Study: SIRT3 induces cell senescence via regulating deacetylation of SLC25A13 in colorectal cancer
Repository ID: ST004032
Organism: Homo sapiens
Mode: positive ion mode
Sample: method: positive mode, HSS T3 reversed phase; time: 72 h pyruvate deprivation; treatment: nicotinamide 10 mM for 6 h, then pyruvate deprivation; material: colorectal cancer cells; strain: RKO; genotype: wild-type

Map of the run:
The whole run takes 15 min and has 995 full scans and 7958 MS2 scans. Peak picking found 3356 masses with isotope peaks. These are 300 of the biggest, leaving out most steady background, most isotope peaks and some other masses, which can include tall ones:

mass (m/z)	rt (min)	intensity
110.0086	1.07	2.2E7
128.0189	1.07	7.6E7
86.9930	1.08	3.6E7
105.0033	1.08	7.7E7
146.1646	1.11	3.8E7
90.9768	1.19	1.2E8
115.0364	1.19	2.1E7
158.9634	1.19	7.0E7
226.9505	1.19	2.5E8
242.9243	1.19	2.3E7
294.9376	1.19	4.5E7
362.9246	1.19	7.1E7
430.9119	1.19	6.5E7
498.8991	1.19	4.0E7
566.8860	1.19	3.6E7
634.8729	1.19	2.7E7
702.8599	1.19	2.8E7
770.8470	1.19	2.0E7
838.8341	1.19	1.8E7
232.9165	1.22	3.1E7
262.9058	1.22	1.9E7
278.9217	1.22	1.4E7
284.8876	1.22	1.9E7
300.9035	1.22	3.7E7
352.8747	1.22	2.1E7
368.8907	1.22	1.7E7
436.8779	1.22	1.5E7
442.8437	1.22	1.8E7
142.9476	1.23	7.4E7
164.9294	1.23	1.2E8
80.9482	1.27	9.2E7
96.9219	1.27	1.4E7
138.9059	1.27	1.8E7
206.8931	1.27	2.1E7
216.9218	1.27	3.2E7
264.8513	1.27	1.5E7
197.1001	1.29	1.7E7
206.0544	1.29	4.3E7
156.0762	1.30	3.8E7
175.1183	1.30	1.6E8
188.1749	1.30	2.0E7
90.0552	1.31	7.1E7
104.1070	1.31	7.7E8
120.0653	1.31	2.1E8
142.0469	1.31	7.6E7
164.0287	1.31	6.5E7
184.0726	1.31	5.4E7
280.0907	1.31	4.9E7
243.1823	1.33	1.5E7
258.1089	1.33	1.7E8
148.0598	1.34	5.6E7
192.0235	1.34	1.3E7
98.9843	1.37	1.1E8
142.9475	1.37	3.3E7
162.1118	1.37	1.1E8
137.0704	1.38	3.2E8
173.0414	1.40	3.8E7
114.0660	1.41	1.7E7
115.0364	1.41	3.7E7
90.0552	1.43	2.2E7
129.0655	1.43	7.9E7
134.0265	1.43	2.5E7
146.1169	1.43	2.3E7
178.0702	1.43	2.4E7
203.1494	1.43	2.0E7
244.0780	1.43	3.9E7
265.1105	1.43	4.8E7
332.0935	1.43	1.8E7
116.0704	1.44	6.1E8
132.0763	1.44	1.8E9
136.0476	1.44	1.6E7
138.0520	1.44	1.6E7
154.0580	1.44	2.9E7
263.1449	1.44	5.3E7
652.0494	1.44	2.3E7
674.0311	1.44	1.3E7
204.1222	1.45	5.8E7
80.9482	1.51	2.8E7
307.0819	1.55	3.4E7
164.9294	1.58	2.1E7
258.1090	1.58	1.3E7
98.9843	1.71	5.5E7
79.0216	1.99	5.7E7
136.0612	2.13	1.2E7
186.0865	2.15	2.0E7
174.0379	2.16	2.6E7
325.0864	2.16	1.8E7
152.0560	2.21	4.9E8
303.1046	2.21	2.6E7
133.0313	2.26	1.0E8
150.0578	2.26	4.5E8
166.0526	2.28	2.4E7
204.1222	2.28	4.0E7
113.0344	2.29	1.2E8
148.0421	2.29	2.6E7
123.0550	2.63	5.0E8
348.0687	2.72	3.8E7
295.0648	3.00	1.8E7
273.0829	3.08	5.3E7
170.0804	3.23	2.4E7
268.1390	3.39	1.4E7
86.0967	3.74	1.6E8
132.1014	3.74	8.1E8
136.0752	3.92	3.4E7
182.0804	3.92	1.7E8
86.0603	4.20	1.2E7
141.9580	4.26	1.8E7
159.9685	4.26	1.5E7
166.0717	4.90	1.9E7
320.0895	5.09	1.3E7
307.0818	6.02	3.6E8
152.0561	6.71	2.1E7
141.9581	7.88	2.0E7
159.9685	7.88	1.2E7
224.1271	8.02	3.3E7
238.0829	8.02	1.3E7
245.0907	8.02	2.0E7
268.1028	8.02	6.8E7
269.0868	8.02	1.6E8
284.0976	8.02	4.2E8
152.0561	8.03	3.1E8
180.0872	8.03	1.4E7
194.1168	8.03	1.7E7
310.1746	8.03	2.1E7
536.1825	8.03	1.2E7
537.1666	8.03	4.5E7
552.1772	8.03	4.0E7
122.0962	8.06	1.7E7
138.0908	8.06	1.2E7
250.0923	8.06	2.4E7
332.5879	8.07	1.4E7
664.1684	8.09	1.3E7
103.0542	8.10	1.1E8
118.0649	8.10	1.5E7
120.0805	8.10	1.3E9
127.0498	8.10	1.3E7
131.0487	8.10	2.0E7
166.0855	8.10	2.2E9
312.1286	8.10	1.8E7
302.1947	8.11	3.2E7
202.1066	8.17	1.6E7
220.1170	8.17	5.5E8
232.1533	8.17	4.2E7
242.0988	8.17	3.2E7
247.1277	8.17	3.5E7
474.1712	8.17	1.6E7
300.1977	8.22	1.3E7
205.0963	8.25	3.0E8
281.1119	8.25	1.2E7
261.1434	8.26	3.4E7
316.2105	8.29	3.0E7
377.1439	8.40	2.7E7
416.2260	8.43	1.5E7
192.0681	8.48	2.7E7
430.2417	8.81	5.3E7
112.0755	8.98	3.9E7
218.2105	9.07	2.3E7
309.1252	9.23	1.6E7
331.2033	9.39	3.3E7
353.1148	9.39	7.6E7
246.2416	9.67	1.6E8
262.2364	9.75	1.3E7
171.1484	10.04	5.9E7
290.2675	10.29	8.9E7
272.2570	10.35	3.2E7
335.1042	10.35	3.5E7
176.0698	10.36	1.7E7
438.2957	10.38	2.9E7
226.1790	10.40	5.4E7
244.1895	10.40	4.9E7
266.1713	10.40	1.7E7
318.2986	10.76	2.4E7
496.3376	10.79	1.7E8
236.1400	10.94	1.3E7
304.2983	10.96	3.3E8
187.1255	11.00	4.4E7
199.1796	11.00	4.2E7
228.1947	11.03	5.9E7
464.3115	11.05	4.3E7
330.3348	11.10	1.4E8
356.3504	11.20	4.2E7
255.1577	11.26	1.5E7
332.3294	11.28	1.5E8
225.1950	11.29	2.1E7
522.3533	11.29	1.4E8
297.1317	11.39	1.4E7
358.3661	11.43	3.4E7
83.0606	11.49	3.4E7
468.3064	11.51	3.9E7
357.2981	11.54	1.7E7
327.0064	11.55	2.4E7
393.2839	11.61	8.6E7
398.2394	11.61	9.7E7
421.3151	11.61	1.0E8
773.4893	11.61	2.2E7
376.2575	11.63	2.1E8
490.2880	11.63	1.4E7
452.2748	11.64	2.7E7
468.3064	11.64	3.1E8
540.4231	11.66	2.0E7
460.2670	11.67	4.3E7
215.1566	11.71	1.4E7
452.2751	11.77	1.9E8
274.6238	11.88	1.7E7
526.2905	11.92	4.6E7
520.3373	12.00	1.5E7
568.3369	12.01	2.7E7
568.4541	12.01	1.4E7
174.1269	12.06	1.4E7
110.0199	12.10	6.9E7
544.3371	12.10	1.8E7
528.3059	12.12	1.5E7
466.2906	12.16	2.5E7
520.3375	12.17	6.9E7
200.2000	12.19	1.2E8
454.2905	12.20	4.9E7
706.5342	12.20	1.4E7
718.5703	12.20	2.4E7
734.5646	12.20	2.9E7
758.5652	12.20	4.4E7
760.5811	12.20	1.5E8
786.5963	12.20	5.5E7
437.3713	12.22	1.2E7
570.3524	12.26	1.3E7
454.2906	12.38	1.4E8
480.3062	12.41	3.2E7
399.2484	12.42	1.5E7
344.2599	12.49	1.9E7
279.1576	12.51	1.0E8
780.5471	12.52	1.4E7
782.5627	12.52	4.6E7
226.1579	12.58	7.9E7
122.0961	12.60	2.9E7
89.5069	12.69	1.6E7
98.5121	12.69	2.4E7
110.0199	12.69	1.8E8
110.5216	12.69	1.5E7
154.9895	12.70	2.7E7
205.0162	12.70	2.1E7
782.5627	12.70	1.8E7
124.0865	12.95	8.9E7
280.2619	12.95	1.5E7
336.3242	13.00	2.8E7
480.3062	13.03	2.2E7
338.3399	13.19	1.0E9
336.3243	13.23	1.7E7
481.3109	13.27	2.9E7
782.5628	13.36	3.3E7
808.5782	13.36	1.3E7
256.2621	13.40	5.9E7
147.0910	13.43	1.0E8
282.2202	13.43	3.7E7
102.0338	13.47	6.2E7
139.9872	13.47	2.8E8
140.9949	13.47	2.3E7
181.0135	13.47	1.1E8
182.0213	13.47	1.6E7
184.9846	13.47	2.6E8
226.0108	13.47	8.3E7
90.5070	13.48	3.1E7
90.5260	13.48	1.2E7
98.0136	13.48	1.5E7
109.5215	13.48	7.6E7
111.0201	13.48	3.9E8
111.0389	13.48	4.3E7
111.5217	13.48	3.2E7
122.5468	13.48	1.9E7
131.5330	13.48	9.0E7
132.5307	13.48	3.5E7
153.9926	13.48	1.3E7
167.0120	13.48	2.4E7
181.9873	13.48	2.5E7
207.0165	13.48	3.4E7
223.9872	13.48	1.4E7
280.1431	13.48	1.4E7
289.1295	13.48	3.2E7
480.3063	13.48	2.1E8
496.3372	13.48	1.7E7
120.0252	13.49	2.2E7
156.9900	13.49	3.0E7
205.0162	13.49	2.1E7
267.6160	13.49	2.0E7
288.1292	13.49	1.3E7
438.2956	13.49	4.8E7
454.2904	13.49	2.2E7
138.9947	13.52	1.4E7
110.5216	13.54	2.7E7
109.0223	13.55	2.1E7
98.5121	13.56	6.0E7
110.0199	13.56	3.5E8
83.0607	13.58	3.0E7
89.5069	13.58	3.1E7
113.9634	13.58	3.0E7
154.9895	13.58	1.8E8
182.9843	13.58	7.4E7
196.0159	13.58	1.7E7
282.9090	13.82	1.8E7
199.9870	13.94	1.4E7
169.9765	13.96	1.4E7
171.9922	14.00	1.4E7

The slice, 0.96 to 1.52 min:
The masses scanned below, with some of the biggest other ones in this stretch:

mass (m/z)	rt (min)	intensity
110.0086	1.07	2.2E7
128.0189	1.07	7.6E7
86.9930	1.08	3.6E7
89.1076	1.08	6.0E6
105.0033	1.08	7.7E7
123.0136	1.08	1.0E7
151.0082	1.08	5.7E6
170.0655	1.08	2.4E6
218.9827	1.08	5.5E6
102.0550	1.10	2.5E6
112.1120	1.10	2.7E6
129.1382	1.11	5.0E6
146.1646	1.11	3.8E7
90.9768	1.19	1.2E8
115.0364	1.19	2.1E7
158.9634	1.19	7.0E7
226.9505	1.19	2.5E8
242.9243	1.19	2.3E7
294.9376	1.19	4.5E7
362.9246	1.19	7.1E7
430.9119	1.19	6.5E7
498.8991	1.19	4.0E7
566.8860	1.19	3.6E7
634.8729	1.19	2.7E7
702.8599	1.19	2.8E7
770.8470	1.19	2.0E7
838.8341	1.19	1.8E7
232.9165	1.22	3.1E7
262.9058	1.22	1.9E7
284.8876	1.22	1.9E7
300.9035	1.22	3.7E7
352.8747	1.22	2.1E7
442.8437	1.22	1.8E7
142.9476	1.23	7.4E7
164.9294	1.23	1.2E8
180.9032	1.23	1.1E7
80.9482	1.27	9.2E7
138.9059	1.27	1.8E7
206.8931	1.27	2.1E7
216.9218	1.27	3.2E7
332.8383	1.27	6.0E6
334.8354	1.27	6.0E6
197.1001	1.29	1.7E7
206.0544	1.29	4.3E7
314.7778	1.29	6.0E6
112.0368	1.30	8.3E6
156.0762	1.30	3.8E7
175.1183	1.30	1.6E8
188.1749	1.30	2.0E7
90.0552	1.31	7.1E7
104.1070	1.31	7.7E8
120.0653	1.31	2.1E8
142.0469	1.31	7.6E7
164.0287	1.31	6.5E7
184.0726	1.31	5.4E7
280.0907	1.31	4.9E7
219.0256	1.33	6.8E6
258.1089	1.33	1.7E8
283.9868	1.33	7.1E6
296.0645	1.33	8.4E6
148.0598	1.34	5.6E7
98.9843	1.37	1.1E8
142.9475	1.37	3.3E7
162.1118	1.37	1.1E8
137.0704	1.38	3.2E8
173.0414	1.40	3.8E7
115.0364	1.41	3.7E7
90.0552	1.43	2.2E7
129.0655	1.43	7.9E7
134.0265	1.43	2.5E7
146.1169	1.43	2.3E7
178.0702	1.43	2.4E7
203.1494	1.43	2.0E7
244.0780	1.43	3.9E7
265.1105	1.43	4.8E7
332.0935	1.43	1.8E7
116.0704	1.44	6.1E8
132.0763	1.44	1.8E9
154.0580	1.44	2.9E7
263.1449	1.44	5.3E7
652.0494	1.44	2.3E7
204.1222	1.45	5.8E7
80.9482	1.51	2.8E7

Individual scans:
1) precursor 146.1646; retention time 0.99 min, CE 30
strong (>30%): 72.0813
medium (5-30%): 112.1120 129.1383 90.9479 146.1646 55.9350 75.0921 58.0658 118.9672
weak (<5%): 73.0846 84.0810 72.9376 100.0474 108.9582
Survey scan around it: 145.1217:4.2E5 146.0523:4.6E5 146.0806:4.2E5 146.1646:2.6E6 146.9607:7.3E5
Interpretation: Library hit: spermidine; C7H19N3; [M+H]+; NCCCCNCCCN.

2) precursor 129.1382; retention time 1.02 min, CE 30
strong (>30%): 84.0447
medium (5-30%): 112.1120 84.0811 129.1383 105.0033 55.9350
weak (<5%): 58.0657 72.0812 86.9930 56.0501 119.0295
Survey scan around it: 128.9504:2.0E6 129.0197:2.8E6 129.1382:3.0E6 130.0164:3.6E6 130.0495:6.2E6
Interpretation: Comes out with scan 1, and the two masses fit one molecule, C7H19N3, as [M+H]+ there and [M+H-NH3]+ here. So this ion is probably C7H17N2+.

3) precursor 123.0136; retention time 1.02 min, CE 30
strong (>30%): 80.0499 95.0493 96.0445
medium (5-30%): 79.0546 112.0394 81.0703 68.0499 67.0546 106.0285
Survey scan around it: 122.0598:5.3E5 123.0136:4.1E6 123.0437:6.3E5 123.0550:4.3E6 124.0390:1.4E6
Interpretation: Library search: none. Formula: undetermined. The spectrum may be mixed.

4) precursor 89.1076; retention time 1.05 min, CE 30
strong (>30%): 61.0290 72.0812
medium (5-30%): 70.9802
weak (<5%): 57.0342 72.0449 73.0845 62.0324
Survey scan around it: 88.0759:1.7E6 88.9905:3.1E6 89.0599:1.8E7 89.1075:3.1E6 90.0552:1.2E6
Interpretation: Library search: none. Formula: undetermined. Precursor loses NH3 to 72.0812. Low-mass fragments fit 72.0812 C4H10N+. The spectrum may be mixed.

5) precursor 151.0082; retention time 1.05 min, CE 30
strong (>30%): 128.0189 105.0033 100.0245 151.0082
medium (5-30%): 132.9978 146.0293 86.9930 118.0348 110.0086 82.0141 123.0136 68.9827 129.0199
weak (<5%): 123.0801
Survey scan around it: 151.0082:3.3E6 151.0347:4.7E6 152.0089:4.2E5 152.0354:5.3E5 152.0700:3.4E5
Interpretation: Probably not a sample metabolite as such: magnesium adduct ion, MgC3H6NO3Na+. (p = 0.81) The spectrum may be mixed.

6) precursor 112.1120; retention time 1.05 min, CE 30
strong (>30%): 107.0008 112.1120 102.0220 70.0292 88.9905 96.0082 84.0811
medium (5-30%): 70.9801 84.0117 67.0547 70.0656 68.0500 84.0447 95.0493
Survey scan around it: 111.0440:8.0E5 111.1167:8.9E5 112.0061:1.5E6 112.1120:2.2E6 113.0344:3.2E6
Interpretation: Best ion formula, uncertain: C7H14N+. The call may need more than this one scan. Much of the strong signal is not assigned to this ion. The spectrum may be mixed.

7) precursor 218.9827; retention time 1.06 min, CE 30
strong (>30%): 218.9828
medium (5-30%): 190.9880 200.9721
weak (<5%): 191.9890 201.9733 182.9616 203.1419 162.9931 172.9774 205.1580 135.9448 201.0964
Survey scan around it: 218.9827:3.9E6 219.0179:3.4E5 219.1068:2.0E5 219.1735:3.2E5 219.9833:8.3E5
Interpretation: Best ion formula, uncertain: C7H4N2NaO3S+. The call may need more than this one scan. (p = 0.69)

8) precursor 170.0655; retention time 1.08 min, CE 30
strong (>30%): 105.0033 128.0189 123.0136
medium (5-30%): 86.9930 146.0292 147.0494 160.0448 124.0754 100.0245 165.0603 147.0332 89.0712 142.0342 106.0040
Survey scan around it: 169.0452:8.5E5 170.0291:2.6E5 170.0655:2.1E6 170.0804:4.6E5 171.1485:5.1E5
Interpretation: Probably not a sample metabolite as such: magnesium adduct ion, MgC6H12NO3+. (p = 0.86)

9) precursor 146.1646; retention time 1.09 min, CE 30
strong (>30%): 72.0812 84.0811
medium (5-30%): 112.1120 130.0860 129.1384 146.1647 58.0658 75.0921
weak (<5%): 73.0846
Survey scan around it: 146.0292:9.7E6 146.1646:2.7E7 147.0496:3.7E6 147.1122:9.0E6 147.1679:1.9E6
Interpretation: The precursor loses H3N (ammonia) to 129.1384. [M+H]+ of spermidine (C7H19N3); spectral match. NCCCCNCCCN A positional isomer or stereoisomer could give the same spectrum.

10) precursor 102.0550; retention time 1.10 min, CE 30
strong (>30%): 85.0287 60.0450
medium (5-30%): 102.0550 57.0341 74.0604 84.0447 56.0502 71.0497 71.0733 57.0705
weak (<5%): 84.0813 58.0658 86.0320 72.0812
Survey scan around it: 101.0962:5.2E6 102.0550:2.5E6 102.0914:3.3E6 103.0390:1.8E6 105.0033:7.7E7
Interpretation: Ion formula C4H8NO2+; adduct and structure open. (p = 0.99)

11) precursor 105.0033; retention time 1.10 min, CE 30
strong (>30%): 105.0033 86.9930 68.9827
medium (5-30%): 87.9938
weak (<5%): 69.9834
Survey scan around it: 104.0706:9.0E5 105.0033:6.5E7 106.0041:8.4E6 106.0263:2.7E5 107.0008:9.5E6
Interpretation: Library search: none. Formula: undetermined. Precursor loses H2O to 86.9930, 2 H2O to 68.9827.

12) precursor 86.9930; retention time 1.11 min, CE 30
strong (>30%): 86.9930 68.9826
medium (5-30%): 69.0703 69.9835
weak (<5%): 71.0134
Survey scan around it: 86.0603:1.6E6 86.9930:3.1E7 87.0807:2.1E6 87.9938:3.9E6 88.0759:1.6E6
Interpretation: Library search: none. Formula: undetermined. Precursor loses H2O to 68.9826.

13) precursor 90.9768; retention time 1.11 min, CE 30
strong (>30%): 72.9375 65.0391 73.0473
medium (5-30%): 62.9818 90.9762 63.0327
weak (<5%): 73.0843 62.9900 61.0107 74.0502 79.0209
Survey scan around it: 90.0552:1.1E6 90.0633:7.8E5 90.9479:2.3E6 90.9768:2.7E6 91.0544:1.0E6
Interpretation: Likely salt cluster ion. A better scan would help confirm this. (p = 0.93) The spectrum may be mixed.

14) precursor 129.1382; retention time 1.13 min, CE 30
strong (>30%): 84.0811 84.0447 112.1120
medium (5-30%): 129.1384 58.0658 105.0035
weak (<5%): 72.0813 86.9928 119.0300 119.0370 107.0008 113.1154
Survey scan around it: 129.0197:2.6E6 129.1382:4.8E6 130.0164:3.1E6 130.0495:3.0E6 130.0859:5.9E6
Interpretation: Comes out with scan 1, and together they fit one molecule, C7H19N3, as [M+H]+ there and [M+H-NH3]+ here. So this ion is probably C7H17N2+.

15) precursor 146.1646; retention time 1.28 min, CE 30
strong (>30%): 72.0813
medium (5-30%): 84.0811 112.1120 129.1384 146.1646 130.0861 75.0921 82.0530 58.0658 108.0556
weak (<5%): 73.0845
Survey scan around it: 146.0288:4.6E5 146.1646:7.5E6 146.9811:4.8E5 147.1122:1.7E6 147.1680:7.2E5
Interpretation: Peaks explained: 129.1384 C7H17N2+, 75.0921 C3H11N2+, 72.0813 C4H10N+, 58.0658 C3H8N+. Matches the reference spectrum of spermidine. Formula C7H19N3, ion [M+H]+, structure NCCCCNCCCN. Compound class: Organonitrogen compounds.

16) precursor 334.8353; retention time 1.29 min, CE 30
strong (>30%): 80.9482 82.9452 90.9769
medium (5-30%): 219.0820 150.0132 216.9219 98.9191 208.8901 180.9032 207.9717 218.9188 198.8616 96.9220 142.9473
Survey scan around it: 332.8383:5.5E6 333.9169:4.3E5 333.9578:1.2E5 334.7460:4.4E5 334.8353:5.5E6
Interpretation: Likely inorganic or metal-containing ion. (p = 0.80)

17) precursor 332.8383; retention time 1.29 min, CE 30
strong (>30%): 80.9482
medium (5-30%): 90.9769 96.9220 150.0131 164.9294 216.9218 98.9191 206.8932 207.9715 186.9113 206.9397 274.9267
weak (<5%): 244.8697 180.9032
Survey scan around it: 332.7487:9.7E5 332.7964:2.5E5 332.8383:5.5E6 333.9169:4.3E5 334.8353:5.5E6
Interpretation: Likely inorganic or metal-containing ion. (p = 0.80)

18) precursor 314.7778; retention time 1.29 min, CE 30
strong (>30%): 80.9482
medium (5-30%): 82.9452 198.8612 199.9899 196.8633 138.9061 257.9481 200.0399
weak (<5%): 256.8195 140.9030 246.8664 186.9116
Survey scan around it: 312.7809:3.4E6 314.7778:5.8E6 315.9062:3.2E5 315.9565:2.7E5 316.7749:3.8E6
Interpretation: Likely inorganic or metal-containing ion. (p = 0.80)

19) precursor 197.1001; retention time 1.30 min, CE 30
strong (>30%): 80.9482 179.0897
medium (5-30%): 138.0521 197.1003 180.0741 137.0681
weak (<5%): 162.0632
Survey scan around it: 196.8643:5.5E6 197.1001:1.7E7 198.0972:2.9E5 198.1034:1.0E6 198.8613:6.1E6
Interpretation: Assigned product ions: 180.0741 C6H11N3NaO2+, 179.0897 C6H12N4NaO+, 138.0521 C5H9NNaO2+, 137.0681 C5H10N2NaO+. Ion formula C6H14N4NaO2+; adduct and structure open. Much of the strong signal is not assigned to this ion.

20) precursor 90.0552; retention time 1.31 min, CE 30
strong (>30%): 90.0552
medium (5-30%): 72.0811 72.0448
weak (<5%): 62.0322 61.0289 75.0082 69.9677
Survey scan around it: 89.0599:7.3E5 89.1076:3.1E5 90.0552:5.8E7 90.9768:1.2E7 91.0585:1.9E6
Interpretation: Peaks explained: 72.0448 C3H6NO+, 61.0289 C2H5O2+. Likely formula C3H7NO2 ([M+H]+, ion C3H8NO2+).

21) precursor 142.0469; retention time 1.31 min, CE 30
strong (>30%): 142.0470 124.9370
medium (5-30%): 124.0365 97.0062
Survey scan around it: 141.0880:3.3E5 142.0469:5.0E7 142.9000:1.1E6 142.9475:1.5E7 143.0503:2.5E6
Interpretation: Best ion formula, uncertain: C4H9NNaO3+.

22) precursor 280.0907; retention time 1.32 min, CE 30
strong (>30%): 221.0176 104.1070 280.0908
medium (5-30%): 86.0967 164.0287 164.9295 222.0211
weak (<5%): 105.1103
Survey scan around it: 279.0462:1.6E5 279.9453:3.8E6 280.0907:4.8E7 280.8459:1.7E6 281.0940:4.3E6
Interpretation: Assigned product ions: 221.0176 C5H11NaO6P+, 104.1070 C5H14NO+, 86.0967 C5H12N+. [M+Na]+ of C8H20NO6P, probably Glycero-3-phosphocholine, C[N+](C)(C)CCOP(=O)([O-])OCC(O)CO. (p = 0.86). Likely class: Glycerophospholipids.
Candidates for C8H20NO6P [M+Na]+, with the chance of each:
- 0.86 Glycero-3-phosphocholine, C[N+](C)(C)CCOP(=O)([O-])OCC(O)CO
- 0.03 beta-glycerylphosphocholine, C[N+](C)(C)CCOP(=O)([O-])OC(CO)CO
- 0.11 other

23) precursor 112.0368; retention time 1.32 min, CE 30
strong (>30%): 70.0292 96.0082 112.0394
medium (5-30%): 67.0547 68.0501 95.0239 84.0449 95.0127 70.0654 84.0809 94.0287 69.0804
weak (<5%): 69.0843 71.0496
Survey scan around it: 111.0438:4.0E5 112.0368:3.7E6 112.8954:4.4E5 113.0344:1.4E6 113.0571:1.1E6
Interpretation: Appears at about the same time as scan 20, and together they fit one molecule, C3H7NO2, as [M+H]+ there and [M+Na]+ here. The ion is then C3H7NNaO2+.

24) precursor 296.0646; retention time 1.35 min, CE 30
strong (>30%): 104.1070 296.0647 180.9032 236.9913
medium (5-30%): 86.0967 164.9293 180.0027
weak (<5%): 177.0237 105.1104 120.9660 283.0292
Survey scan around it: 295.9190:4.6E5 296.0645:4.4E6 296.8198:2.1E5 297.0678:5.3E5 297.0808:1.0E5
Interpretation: Elutes with scan 22, and the two masses fit one molecule, C8H20NO6P, as [M+Na]+ there and [M+K]+ here. [M+K]+ of C8H20NO6P, probably Glycero-3-phosphocholine, C[N+](C)(C)CCOP(=O)([O-])OCC(O)CO. (p = 0.85) Likely class: Glycerophospholipids. This ion alone may not settle the call.

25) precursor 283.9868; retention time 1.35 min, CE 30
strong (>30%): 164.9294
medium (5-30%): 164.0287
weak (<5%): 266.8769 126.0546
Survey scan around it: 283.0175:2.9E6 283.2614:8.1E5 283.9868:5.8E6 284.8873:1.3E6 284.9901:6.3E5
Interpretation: Likely inorganic or metal-containing ion. (p = 0.80)

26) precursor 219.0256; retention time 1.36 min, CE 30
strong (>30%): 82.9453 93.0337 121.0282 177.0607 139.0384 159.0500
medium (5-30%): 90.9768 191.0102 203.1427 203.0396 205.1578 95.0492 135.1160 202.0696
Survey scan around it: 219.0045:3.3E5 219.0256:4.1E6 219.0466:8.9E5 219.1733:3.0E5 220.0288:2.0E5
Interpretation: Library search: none. Formula: undetermined. Low-mass fragments fit 95.0492 C6H7O+, 93.0337 C6H5O+.

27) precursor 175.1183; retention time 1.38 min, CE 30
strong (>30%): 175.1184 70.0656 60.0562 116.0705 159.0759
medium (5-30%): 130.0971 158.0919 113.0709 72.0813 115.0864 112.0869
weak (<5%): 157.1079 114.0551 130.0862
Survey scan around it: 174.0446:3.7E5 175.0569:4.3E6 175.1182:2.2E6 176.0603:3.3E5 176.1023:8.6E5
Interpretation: [M+H]+ of Arginine (C6H14N4O2); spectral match. C(=N)(N)NCCCC(N)C(=O)O. Class: Organic acids and derivatives > Carboxylic acids and derivatives.

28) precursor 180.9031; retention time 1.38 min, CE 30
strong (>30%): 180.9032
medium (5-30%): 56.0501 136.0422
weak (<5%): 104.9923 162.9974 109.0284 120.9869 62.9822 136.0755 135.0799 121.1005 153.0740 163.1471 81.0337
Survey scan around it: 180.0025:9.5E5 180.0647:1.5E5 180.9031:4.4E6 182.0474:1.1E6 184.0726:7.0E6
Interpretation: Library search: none. Formula: undetermined.

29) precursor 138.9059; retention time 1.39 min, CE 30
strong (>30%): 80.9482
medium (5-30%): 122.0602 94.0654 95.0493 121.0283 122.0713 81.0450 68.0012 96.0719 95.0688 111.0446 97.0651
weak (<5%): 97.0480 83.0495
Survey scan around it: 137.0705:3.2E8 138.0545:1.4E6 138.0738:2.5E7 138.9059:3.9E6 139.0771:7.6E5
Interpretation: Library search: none. Formula: undetermined.

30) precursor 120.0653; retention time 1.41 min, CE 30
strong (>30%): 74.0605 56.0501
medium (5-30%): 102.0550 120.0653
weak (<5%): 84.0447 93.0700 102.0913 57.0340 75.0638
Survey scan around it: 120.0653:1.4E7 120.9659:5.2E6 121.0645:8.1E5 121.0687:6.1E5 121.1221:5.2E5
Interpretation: Appears at about the same time as scan 21, and together they fit one molecule, C4H9NO3, as [M+Na]+ there and [M+H]+ here. That would make the ion C4H10NO3+.
Candidates for C4H9NO3 [M+H]+, with the chance of each:
- 0.16 threonine, CC(O)C(N)C(=O)O
- 0.84 other

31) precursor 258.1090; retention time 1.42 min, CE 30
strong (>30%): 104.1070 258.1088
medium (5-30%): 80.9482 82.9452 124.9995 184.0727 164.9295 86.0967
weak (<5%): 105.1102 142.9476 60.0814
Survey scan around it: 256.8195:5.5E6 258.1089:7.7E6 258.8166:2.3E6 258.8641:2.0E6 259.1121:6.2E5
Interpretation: Elutes with scan 22, and the two masses fit one molecule, C8H20NO6P, as [M+Na]+ there and [M+H]+ here. Without that clue: Level 2: Glycero-3-phosphocholine | C8H21NO6P | [M]+ | C[N+](C)(C)CCOP(=O)(O)OCC(O)CO. Belongs to Glycerophospholipids.

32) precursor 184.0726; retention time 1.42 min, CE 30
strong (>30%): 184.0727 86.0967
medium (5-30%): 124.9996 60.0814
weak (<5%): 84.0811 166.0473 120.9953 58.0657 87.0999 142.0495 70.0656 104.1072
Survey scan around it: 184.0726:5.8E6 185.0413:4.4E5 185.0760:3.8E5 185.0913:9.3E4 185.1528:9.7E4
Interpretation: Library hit: Phosphocholine; C5H15NO4P; [M]+; C[N+](C)(C)CCOP(=O)(O)O.

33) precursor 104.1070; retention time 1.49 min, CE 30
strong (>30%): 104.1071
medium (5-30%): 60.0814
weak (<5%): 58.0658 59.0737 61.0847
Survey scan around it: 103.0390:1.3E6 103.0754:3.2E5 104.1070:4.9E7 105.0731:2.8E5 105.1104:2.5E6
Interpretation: Fragment formulas: 60.0814 C3H10N+, 58.0658 C3H8N+. Tentatively Choline, C[N+](C)(C)CCO (C5H14NO, [M]+). (p = 0.69). Likely class: Organonitrogen compounds.
Candidates for C5H14NO [M]+, with the chance of each:
- 0.69 Choline, C[N+](C)(C)CCO
- 0.31 other

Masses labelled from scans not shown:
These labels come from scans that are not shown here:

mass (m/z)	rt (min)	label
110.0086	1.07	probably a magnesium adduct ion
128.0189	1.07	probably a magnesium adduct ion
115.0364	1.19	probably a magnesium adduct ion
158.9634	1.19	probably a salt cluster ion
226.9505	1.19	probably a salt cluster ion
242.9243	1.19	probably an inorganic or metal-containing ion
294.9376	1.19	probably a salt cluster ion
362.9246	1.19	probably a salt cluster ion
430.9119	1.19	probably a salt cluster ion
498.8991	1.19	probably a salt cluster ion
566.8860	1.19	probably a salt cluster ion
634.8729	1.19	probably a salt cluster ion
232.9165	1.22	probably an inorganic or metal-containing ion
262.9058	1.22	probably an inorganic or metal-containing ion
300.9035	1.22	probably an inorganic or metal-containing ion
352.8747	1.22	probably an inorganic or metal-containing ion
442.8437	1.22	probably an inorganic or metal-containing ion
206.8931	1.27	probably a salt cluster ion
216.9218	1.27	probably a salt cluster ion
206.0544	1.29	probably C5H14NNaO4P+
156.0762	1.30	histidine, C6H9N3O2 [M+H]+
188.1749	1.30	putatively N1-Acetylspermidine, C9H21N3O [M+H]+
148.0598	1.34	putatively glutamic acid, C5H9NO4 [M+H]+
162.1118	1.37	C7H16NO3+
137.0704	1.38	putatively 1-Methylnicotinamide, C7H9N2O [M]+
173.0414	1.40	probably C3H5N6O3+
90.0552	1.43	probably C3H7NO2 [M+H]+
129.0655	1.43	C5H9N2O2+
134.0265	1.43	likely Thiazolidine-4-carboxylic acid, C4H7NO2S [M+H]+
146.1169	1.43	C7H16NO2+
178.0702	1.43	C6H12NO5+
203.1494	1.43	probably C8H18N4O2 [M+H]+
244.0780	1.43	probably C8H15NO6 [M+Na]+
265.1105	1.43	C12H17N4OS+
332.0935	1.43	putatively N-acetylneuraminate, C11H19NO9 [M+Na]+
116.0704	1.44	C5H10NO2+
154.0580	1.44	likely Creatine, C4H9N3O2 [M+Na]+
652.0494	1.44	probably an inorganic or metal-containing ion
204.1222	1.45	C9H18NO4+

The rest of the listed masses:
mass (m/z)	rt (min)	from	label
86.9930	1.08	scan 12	unknown
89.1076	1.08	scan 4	unknown
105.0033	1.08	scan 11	unknown
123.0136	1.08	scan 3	unknown
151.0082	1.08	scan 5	probably a magnesium adduct ion
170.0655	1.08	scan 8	probably a magnesium adduct ion
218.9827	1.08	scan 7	tentatively C7H4N2NaO3S+
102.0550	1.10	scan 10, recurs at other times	C4H8NO2+ (perhaps background, or a peak's tail)
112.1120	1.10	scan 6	tentatively C7H14N+ (the spectrum may be mixed)
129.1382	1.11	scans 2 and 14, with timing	probably [M+H-NH3]+ of the molecule that gives 146.1646 (putatively spermidine)
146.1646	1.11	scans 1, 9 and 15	putatively spermidine, C7H19N3 [M+H]+
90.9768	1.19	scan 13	probably a salt cluster ion
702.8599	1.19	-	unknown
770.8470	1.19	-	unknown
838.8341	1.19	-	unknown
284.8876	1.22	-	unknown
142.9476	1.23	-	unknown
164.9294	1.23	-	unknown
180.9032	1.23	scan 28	unknown
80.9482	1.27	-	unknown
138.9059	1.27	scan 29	unknown
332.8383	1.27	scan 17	probably an inorganic or metal-containing ion
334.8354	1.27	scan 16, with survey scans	probably an isotope peak of 332.8383
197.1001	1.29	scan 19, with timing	probably [M+Na]+ of the molecule that gives 175.1183 (putatively Arginine)
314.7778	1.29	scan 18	probably an inorganic or metal-containing ion
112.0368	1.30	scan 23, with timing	probably [M+Na]+ of the molecule that gives 90.0552 (C3H7NO2)
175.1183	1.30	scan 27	putatively Arginine, C6H14N4O2 [M+H]+
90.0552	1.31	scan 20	probably C3H7NO2 [M+H]+
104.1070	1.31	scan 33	tentatively Choline, C5H14NO [M]+
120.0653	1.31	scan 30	probably C4H9NO3 [M+H]+
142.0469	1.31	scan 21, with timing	probably [M+Na]+ of the molecule that gives 120.0653 (C4H9NO3)
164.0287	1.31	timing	probably [M+2Na-H]+ of the molecule that gives 120.0653 (C4H9NO3)
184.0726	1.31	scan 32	putatively Phosphocholine, C5H15NO4P [M]+
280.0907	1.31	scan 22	likely Glycero-3-phosphocholine, C8H20NO6P [M+Na]+
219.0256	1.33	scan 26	unknown
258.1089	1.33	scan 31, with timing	putatively Glycero-3-phosphocholine, C8H21NO6P [M]+, though it may just be [M+H]+ of the molecule that gives 280.0907 (likely Glycero-3-phosphocholine)
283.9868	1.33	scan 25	probably an inorganic or metal-containing ion
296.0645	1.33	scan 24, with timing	probably [M+K]+ of the molecule that gives 280.0907 (likely Glycero-3-phosphocholine)
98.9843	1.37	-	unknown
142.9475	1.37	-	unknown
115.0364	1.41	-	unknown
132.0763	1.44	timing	probably [M+H]+ of the molecule that gives 154.0580 (likely Creatine)
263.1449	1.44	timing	probably [2M+H]+ of the molecule that gives 154.0580 (likely Creatine)
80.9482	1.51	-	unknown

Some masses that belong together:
- At 1.11 min, 2 masses probably come from one molecule, putatively spermidine (C7H19N3): 146.1646 [M+H]+ and 129.1382 [M+H-NH3]+.
- At 1.30 min, 2 masses probably come from one molecule, putatively Arginine (C6H14N4O2): 175.1183 [M+H]+ and 197.1001 [M+Na]+.
- At 1.31 min, 2 masses probably come from one molecule, likely Glycero-3-phosphocholine (C8H20NO6P): 280.0907 [M+Na]+ and 296.0645 [M+K]+.
- At 1.31 min, 3 masses probably come from one molecule, C4H9NO3: 120.0653 [M+H]+, 142.0469 [M+Na]+ and 164.0287 [M+2Na-H]+.
- At 1.31 min, 2 masses probably come from one molecule, C3H7NO2: 90.0552 [M+H]+ and 112.0368 [M+Na]+.
- At 1.44 min, 3 masses probably come from one molecule, likely Creatine (C4H9N3O2): 154.0580 [M+Na]+, 132.0763 [M+H]+ and 263.1449 [2M+H]+.